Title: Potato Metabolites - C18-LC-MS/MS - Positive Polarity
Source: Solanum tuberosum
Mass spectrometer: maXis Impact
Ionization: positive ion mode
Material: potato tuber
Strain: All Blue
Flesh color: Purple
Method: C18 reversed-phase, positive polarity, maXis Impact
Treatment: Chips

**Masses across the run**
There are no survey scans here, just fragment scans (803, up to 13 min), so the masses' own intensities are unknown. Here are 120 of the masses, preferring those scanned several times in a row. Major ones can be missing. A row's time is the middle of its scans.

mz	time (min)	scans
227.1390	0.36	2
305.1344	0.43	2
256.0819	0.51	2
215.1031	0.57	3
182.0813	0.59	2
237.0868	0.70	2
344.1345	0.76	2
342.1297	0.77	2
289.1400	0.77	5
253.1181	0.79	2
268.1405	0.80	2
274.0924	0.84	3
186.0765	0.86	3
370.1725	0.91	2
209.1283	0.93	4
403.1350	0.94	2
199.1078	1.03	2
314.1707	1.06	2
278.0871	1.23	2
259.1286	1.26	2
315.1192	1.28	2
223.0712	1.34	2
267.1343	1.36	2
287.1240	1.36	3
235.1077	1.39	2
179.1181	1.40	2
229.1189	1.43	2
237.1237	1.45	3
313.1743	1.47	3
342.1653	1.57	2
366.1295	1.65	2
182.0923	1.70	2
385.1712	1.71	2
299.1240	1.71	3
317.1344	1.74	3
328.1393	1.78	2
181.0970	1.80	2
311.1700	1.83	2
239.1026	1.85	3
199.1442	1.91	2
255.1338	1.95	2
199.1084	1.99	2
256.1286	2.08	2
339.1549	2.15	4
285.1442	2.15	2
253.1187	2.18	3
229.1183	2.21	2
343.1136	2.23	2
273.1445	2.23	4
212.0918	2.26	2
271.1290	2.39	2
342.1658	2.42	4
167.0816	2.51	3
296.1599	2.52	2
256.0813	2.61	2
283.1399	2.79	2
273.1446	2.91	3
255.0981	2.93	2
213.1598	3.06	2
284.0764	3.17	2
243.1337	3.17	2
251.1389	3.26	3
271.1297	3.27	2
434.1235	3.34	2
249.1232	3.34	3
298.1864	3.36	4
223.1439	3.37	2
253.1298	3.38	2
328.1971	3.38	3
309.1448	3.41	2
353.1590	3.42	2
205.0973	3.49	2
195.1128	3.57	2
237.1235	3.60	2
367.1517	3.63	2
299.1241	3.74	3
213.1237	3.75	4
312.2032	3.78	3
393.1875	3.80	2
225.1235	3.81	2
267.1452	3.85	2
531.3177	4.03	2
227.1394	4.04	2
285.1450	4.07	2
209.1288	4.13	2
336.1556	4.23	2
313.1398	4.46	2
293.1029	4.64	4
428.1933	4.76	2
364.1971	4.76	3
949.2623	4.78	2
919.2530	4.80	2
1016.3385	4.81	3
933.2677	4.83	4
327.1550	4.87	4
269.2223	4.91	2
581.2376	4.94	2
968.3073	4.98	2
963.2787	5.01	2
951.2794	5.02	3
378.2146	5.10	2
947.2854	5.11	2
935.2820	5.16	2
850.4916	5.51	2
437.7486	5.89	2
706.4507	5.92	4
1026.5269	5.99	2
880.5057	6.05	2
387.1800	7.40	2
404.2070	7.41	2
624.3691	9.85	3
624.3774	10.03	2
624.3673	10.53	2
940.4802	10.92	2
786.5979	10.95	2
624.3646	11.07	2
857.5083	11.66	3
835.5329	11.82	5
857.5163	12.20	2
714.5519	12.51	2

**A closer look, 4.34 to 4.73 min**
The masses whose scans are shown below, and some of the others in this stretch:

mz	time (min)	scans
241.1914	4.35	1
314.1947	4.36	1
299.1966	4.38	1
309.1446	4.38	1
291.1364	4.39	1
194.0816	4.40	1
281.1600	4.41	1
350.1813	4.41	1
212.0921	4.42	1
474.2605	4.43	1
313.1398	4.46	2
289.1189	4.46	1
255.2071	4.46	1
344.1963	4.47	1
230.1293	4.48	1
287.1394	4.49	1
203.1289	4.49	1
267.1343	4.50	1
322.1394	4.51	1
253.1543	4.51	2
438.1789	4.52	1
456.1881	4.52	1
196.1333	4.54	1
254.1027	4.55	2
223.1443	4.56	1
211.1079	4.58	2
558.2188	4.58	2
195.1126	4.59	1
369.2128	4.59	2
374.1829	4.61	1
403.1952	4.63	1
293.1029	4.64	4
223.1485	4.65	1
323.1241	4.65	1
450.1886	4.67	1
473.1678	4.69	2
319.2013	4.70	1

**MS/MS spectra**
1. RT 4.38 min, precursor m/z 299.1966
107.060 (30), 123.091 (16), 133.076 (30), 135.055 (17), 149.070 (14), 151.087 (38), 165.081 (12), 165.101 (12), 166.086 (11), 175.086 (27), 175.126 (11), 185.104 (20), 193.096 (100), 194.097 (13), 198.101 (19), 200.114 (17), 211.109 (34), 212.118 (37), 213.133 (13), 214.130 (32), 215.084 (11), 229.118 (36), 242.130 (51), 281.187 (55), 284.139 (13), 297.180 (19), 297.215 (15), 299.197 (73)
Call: Mass differences fit H2O to 281.187. Fragments with one fitting formula: 107.060 C6H7N2+. No formula scored well. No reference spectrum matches.

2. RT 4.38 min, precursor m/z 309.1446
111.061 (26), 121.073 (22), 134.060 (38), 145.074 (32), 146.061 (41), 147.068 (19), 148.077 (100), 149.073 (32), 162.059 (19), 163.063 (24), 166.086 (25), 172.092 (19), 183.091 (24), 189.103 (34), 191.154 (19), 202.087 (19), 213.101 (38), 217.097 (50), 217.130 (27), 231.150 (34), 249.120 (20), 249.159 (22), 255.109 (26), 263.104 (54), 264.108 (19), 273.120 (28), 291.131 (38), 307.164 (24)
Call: Best ion formula, uncertain: C15H21N2O5+.
Assigned peaks: 134.060 = C8H8NO+ | 146.061 = C9H8NO+ | 147.068 = C9H9NO+• | 148.077 = C9H10NO+ | 163.063 = C9H9NO2+• | 166.086 = C9H12NO2+ | 183.091 = C12H11N2+ | 189.103 = C11H13N2O+ | 191.154 = C12H19N2+ | 202.087 = C12H12NO2+ | 213.101 = C13H13N2O+ | 217.097 = C12H13N2O2+ (loss of C3H8O3) | 231.150 = C14H19N2O+ (loss of CH2O4) | 255.109 = C12H17NO5+• | 263.104 = C13H15N2O4+ (loss of C2H6O)

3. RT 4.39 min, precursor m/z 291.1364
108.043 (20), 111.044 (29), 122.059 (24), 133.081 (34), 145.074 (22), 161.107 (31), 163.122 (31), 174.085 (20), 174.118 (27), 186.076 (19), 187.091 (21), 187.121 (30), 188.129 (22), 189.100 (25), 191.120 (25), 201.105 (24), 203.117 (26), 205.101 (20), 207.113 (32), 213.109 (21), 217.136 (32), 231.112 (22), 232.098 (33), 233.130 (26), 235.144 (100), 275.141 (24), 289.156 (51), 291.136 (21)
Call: Mass differences fit C2H2O3 to 217.136. No formula scored well. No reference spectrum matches.

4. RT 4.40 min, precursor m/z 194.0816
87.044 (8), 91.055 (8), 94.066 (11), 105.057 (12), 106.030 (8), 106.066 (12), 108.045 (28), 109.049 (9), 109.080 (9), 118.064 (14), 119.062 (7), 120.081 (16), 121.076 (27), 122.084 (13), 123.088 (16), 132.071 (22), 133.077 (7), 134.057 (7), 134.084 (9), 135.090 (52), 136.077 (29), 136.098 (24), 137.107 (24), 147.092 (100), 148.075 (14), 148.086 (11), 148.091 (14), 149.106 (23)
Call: Composition C10H12NO3+; not identified further. This ion alone may not settle the call. Some main peaks are unassigned, so the spectrum may be mixed.

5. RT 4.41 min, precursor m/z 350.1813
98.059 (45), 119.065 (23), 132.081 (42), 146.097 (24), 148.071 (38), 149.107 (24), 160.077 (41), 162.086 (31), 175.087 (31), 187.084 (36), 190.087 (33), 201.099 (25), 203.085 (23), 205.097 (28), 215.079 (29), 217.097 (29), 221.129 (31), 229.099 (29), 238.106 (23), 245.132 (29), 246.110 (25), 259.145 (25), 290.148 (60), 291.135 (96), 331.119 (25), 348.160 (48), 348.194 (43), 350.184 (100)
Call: Best ion formula, uncertain: C16H24N5O4+. A better scan would help confirm this.
Assigned peaks: 98.059 = C5H8NO+ | 132.081 = C9H10N+ | 146.097 = C10H12N+ | 148.071 = C4H10N3O3+ | 149.107 = C9H13N2+ | 162.086 = C5H12N3O3+ | 175.087 = C10H11N2O+ | 190.087 = C11H12NO2+ | 205.097 = C11H13N2O2+ | 215.079 = C10H9N5O+• | 217.097 = C12H13N2O2+ | 221.129 = C12H17N2O2+ | 229.099 = C13H13N2O2+ | 238.106 = C12H16NO4+ | 246.110 = C12H14N4O2+• | 259.145 = C15H19N2O2+ (loss of CH5N3O2) | 290.148 = C15H20N3O3+ (loss of CH4N2O) | 291.135 = C15H19N2O4+ (loss of CH5N3) | 350.184 = C16H24N5O4+ precursor

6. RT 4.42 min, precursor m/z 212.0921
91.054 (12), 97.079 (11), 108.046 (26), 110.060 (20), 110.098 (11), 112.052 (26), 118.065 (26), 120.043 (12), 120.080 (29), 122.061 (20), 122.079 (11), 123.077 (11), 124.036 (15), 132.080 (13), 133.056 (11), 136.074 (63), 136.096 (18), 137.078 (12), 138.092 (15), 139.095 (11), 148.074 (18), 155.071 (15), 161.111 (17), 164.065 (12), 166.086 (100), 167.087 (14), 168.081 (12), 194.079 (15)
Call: C10H14NO4+; most likely C10H13NO4 as [M+H]+. No structure assigned.

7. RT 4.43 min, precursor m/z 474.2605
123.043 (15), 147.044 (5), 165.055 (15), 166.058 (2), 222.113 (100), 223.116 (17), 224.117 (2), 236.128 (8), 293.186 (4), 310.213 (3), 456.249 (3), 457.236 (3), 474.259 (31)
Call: Likely Di-dihydrocaffeoyl spermidine, O=C(CCc1ccc(O)c(O)c1)NCCCCNCCCNC(=O)CCc1ccc(O)c(O)c1 (C25H35N3O6, [M+H]+).
Assigned peaks: 123.043 = C7H7O2+ | 147.044 = C9H7O2+ | 165.055 = C9H9O3+ | 222.113 = C12H16NO3+ | 236.128 = C13H18NO3+ | 293.186 = C16H25N2O3+ | 474.259 = C25H36N3O6+ precursor
Structure candidates for C25H35N3O6 [M+H]+, most likely first: Di-dihydrocaffeoyl spermidine, O=C(CCc1ccc(O)c(O)c1)NCCCCNCCCNC(=O)CCc1ccc(O)c(O)c1 (80%) | NCCCCN(CCCNC(=O)CCc1ccc(O)c(O)c1)C(=O)CCc1ccc(O)c(O)c1 (6%) | NCCCNCCCCN(C(=O)CCc1ccc(O)c(O)c1)C(=O)CCc1ccc(O)c(O)c1 (3%) | NCCCN(CCCCNC(=O)CCc1ccc(O)c(O)c1)C(=O)CCc1ccc(O)c(O)c1 (3%) | other (8%)

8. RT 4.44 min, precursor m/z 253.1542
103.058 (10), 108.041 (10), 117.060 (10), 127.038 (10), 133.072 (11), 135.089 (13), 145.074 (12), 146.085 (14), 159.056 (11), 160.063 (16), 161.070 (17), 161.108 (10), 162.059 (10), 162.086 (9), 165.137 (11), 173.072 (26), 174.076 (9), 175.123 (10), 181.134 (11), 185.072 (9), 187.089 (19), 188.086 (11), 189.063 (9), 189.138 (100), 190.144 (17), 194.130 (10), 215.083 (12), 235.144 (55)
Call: Best ion formula, uncertain: C13H21N2O3+.
Assigned peaks: 127.038 = C6H7O3+ | 146.085 = C9H10N2+• | 161.108 = C10H13N2+ (loss of C3H8O3) | 175.123 = C11H15N2+ (loss of C2H6O3) | 181.134 = C10H17N2O+ (loss of C3H4O2) | 189.138 = C12H17N2+ (loss of CH2O2 + H2O) | 235.144 = C13H19N2O2+ (loss of H2O)

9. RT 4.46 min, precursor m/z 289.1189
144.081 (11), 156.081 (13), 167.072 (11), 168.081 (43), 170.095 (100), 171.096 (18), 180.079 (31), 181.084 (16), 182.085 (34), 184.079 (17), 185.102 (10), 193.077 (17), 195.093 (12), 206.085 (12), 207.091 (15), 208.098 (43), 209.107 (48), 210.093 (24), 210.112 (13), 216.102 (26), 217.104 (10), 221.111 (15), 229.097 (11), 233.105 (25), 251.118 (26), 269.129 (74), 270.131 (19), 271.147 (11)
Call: C15H17N2O4+; most likely C15H16N2O4 as [M+H]+. No structure assigned.
Assigned peaks: 144.081 = C10H10N+ | 156.081 = C11H10N+ | 167.072 = C12H9N+• | 168.081 = C12H10N+ | 170.095 = C12H12N+ | 180.079 = C13H10N+ | 182.085 = C12H10N2+• | 193.077 = C13H9N2+ | 195.093 = C13H11N2+ (loss of C2H6O4) | 207.091 = C14H11N2+ | 208.098 = C11H14NO3+ (loss of C4H3NO) | 209.107 = C14H13N2+ (loss of CH4O4) | 210.093 = C14H12NO+ (loss of CH5NO3) | 216.102 = C13H14NO2+ (loss of C2H3NO2) | 229.097 = C13H13N2O2+ (loss of C2H4O2) | 233.105 = C13H15NO3+•
Structure candidates for C15H16N2O4 [M+H]+, most likely first: O=C(O)CCC1NC(C(=O)O)Cc2c1[nH]c1ccccc21 (41%) | O=C(O)CCC1(C(=O)O)NCCc2c1[nH]c1ccccc21 (11%) | other (48%)

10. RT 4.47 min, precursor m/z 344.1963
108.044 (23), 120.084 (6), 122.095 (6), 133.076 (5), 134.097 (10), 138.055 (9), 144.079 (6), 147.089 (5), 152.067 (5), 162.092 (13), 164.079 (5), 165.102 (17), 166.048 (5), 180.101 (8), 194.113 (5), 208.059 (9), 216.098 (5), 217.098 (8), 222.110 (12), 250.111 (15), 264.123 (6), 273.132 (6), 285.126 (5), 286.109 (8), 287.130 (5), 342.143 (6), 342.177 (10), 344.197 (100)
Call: Fragments with one fitting formula: 134.097 C9H12N+. Tentative formulas, best first: C19H26N3O3+ 0.34. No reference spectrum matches.

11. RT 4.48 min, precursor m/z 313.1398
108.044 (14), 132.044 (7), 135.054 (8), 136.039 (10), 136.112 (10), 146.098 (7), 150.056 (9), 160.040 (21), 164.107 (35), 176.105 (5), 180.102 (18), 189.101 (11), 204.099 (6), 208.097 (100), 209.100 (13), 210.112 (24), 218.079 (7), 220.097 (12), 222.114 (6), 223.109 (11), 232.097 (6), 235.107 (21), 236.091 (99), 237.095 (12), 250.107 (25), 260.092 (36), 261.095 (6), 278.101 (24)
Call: C14H21N2O6+; most likely C14H20N2O6 as [M+H]+. No structure assigned.
Assigned peaks: 108.044 = C6H6NO+ | 132.044 = C8H6NO+ | 135.054 = C7H7N2O+ | 136.039 = C7H6NO2+ | 136.112 = C9H14N+ | 150.056 = C8H8NO2+ | 160.040 = C9H6NO2+ | 164.107 = C10H14NO+ | 180.102 = C10H14NO2+ | 189.101 = C11H13N2O+ | 208.097 = C11H14NO3+ | 210.112 = C11H16NO3+ | 218.079 = C12H12NO3+ | 220.097 = C12H14NO3+ (loss of C2H7NO3) | 222.114 = C12H16NO3+ (loss of C2H5NO3) | 223.109 = C11H15N2O3+ (loss of C3H6O3) | 232.097 = C13H14NO3+ | 235.107 = C12H15N2O3+ (loss of C2H6O3) | 236.091 = C12H14NO4+ (loss of C2H7NO2) | 250.107 = C13H16NO4+ (loss of CH5NO2) | 260.092 = C14H14NO4+ (loss of 2 H2O + NH3) | 278.101 = C14H16NO5+ (loss of H2O + NH3)

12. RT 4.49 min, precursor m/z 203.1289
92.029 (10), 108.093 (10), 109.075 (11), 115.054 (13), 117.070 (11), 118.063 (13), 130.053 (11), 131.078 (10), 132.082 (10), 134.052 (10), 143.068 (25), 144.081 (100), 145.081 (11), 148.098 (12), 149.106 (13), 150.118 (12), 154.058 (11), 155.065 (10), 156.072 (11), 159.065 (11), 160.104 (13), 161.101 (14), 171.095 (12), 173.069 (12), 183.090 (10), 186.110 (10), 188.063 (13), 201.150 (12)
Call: Fragments with one fitting formula: 144.081 C10H10N+, 132.082 C9H10N+. Tentative formulas, best first: C11H15N4+ 0.15. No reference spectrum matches.

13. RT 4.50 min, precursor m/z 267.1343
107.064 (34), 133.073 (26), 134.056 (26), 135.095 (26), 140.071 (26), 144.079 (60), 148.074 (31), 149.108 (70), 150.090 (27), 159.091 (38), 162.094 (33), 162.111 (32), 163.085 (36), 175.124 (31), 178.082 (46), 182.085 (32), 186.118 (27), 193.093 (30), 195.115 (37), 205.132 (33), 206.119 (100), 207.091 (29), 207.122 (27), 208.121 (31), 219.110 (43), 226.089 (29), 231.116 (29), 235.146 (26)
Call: Best ion formula, uncertain: C13H19N2O4+. A better scan would help confirm this.

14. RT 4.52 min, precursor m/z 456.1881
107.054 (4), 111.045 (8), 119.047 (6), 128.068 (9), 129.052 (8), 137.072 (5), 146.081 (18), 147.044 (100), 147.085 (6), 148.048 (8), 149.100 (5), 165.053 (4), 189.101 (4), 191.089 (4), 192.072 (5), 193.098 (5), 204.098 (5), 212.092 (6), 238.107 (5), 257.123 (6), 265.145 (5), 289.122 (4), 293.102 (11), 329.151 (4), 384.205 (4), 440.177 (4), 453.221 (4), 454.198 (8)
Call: Best ion formula, uncertain: C21H30NO10+. A better scan would help confirm this.
Assigned peaks: 111.045 = C6H7O2+ | 146.081 = C6H12NO3+ | 147.044 = C9H7O2+ | 212.092 = C10H14NO4+ | 238.107 = C12H16NO4+ | 257.123 = C9H21O8+ | 265.145 = C15H21O4+ | 289.122 = C20H17O2+ | 293.102 = C15H17O6+

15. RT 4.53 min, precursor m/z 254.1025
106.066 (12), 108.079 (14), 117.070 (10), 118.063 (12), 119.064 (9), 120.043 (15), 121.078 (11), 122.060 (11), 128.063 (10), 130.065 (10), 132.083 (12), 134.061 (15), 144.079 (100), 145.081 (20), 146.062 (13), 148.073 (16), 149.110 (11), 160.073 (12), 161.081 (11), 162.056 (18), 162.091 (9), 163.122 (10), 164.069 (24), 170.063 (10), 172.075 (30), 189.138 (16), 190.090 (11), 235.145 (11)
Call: C12H16NO5+; most likely C12H15NO5 as [M+H]+. No structure assigned.

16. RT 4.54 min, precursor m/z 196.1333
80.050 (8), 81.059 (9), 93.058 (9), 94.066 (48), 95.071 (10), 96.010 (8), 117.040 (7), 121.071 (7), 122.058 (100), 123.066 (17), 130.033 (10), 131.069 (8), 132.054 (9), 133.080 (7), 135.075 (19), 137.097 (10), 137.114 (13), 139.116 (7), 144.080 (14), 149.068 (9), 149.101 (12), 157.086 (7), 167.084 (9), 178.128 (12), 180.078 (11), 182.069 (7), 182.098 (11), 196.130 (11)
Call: Composition C11H18NO2+; not identified further. Some main peaks are unassigned, so the spectrum may be mixed.

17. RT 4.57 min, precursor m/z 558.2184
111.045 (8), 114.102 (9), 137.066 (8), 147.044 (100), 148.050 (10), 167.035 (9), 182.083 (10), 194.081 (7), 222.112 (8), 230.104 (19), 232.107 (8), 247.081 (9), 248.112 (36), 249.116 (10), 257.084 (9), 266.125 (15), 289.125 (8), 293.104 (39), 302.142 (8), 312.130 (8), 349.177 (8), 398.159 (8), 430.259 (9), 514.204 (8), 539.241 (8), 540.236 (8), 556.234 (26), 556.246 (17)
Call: C25H36NO13+; most likely C25H35NO13 as [M+H]+. No structure assigned. A better scan would help confirm this.
Assigned peaks: 111.045 = C6H7O2+ | 147.044 = C9H7O2+ | 194.081 = C10H12NO3+ | 222.112 = C12H16NO3+ | 247.081 = C10H15O7+ | 248.112 = C10H18NO6+ | 266.125 = C10H20NO7+ | 293.104 = C18H15NO3+• | 312.130 = C11H22NO9+ | 398.159 = C22H24NO6+

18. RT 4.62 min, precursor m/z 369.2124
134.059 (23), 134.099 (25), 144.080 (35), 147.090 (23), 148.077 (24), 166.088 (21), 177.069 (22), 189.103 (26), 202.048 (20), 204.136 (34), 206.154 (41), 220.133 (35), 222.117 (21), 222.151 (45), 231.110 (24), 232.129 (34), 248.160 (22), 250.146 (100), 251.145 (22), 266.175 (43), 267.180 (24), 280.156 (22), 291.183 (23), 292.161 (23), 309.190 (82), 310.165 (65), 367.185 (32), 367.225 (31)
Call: Mass differences fit C2H4O2 to 309.190. No formula scored well. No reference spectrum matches.

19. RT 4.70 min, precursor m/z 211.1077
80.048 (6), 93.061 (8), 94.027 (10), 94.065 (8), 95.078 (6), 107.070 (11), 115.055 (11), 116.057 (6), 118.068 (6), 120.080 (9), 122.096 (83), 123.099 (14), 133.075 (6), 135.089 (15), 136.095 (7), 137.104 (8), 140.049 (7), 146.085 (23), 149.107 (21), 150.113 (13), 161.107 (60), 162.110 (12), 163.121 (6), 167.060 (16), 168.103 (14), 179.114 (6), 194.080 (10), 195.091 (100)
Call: Best ion formula, uncertain: C10H15N2O3+.

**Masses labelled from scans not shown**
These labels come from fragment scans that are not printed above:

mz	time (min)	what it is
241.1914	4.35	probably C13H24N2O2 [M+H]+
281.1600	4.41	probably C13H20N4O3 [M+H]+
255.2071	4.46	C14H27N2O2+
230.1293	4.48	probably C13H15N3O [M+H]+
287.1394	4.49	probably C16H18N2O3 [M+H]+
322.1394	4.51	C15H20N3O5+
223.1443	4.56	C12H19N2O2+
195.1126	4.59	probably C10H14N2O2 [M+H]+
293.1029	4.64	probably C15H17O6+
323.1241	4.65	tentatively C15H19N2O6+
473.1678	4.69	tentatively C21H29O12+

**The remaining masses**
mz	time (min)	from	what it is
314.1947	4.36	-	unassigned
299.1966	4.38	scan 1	unassigned
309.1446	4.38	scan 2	tentatively C15H21N2O5+
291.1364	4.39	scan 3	unassigned
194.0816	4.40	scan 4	probably C10H12NO3+ (the spectrum may be mixed)
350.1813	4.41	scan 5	tentatively C16H24N5O4+
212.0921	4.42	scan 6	probably C10H13NO4 [M+H]+
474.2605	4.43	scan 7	likely Di-dihydrocaffeoyl spermidine, C25H35N3O6 [M+H]+
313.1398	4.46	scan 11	probably C14H20N2O6 [M+H]+
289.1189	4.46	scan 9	probably C15H16N2O4 [M+H]+
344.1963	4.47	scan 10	unassigned
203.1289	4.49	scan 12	unassigned
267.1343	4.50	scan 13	tentatively C13H19N2O4+
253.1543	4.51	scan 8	tentatively C13H21N2O3+
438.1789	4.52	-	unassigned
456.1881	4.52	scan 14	tentatively C21H30NO10+
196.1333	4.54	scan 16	probably C11H18NO2+ (the spectrum may be mixed)
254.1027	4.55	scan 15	probably C12H15NO5 [M+H]+
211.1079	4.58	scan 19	tentatively C10H15N2O3+
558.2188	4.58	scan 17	probably C25H35NO13 [M+H]+
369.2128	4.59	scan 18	unassigned
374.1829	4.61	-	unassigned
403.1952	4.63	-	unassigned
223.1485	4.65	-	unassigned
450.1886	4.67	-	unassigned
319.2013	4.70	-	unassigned